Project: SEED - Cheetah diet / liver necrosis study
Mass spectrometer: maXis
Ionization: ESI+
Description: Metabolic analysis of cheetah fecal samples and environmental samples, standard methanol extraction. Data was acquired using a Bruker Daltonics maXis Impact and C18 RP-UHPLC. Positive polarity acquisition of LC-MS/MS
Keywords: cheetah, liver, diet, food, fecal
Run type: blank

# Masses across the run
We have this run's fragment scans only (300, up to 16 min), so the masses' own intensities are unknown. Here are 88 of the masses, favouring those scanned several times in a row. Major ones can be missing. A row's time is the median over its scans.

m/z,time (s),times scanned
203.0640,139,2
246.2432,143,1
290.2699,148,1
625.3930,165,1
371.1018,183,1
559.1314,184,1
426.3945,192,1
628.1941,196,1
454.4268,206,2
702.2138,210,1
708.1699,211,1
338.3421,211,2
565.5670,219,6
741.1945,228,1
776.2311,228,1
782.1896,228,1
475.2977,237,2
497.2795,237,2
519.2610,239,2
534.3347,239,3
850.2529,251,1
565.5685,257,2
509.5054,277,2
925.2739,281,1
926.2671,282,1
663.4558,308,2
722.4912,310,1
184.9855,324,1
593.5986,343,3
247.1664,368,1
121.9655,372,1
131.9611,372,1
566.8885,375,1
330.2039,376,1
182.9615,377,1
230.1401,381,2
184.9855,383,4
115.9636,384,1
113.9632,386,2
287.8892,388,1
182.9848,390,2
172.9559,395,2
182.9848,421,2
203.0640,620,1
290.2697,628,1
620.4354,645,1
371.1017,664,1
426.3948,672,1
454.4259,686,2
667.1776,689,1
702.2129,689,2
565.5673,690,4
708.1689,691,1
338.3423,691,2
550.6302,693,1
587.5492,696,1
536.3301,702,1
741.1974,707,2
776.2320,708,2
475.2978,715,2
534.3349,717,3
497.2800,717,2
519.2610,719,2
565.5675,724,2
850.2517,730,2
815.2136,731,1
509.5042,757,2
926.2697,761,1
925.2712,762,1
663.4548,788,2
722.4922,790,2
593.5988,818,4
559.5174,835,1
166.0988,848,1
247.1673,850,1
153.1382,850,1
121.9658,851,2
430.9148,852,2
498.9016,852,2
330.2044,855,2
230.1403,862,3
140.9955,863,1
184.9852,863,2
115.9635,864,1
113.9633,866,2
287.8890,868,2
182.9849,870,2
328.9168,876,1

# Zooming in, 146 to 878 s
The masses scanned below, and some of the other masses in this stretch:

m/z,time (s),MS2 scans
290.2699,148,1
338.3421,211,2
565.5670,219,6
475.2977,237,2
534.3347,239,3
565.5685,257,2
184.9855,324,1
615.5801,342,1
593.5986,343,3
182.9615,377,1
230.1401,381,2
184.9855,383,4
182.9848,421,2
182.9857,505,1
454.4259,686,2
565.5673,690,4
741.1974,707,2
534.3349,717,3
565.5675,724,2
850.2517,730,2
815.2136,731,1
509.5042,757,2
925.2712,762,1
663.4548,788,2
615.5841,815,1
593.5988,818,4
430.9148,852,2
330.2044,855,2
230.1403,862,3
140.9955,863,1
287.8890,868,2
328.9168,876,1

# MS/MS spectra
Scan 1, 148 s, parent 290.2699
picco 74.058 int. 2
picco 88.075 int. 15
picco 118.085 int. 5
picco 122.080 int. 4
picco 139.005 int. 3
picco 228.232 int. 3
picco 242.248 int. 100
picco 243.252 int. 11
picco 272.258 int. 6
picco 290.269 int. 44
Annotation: Likely formula C16H35NO3 ([M+H]+, ion C16H36NO3+). Likely class: Organonitrogen compounds.
Assigned peaks: 290.269: C16H36NO3+ (precursor); 272.258: C16H34NO2+ loss of H2O; 242.248: C15H32NO+ loss of CH4O2; 88.075: C4H10NO+

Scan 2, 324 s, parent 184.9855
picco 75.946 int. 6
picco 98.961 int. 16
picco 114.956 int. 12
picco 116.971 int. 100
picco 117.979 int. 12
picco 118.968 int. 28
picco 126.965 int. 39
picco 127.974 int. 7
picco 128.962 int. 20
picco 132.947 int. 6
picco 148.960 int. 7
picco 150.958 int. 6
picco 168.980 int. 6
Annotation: Likely inorganic or metal-containing ion.

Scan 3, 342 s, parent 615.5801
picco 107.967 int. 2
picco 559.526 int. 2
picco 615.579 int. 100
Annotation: The ion is C38H76N2NaO2+. This ion alone may not settle the call.

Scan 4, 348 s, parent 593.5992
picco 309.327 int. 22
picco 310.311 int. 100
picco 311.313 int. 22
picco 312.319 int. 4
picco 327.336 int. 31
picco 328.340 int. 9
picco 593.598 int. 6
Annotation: [M+H]+ of C38H76N2O2; a weak lead is CCCCCCCCCCCCCCCCCC(=O)NCCNC(=O)CCCCCCCCCCCCCCCCC or something close to it. Likely class: Fatty Acyls.
Structure candidates for C38H76N2O2 [M+H]+, most likely first: CCCCCCCCCCCCCCCCCC(=O)NCCNC(=O)CCCCCCCCCCCCCCCCC (44%); something else (56%)
Assigned peaks: 593.598: C38H77N2O2+ (precursor); 327.336: C20H43N2O+; 310.311: C20H40NO+; 309.327: C20H41N2+

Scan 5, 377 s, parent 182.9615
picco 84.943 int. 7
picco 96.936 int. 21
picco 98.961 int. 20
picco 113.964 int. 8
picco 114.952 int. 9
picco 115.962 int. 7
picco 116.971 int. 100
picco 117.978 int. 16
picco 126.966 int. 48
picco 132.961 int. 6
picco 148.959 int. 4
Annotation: Likely inorganic or metal-containing ion.

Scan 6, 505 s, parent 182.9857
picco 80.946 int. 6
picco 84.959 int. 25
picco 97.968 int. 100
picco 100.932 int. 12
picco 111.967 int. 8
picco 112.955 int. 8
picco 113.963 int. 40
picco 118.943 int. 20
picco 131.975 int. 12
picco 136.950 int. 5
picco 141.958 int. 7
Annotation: Likely inorganic or metal-containing ion.

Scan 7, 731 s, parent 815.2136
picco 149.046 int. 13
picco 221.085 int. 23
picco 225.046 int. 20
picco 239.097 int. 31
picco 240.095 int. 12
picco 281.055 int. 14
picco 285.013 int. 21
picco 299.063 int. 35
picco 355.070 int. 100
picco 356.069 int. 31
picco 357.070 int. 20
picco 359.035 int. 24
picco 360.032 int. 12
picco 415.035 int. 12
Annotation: Likely siloxane background ion.

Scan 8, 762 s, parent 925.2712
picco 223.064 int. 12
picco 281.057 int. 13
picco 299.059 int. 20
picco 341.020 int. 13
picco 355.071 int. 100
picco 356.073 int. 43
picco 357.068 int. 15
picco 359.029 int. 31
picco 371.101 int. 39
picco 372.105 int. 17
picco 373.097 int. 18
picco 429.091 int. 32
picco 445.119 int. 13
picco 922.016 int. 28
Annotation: Likely siloxane background ion.

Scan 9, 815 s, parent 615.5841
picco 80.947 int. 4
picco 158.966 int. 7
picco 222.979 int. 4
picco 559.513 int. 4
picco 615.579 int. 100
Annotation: The ion is C38H76N2NaO2+. This ion alone may not settle the call.

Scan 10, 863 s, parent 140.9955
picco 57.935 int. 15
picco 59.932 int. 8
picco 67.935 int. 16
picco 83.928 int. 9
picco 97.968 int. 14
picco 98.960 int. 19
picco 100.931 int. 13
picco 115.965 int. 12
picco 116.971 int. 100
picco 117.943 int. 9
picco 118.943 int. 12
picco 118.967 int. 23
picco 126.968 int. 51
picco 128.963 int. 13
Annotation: Likely inorganic or metal-containing ion.

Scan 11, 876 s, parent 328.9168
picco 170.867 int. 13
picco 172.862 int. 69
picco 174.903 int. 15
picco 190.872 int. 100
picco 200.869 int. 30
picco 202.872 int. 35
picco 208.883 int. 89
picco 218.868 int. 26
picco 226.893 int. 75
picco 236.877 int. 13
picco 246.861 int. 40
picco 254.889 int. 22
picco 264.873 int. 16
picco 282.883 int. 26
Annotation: Likely inorganic or metal-containing ion.

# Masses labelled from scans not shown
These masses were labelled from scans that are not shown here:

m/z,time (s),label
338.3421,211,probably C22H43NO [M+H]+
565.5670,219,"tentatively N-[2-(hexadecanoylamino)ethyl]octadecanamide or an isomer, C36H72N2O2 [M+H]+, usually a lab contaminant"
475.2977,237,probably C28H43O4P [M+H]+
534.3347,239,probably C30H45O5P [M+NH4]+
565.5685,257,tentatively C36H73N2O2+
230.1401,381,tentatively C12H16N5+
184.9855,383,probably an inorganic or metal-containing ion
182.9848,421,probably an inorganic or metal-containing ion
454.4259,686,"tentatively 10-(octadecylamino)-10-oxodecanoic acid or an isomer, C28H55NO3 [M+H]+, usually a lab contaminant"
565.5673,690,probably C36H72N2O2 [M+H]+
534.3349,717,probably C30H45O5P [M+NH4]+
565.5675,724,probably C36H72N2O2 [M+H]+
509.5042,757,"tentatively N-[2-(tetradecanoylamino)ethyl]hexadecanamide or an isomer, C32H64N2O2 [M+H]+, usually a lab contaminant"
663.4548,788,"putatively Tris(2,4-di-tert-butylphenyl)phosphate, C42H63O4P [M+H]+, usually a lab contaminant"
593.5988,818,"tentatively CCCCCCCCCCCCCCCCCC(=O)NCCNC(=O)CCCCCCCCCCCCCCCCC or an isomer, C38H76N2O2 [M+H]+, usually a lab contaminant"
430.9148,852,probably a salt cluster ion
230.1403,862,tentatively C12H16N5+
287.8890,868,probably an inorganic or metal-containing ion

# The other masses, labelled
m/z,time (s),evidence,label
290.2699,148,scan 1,probably C16H35NO3 [M+H]+
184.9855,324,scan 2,probably an inorganic or metal-containing ion
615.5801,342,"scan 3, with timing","probably [M+Na]+ of the molecule that gives 593.5986 (C38H76N2O2), usually a lab contaminant"
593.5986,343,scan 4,"tentatively CCCCCCCCCCCCCCCCCC(=O)NCCNC(=O)CCCCCCCCCCCCCCCCC or an isomer, C38H76N2O2 [M+H]+, usually a lab contaminant"
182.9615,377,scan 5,probably an inorganic or metal-containing ion
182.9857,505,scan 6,probably an inorganic or metal-containing ion
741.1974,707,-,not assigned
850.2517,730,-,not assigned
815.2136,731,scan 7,probably a siloxane background ion
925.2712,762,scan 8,probably a siloxane background ion
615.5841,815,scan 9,probably C38H76N2NaO2+
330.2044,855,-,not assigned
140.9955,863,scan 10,probably an inorganic or metal-containing ion
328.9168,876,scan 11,probably an inorganic or metal-containing ion

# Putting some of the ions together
- At 343 s, 2 masses probably come from one molecule, tentatively CCCCCCCCCCCCCCCCCC(=O)NCCNC(=O)CCCCCCCCCCCCCCCCC or an isomer (C38H76N2O2), usually a lab contaminant: 593.5986 [M+H]+ and 615.5801 [M+Na]+.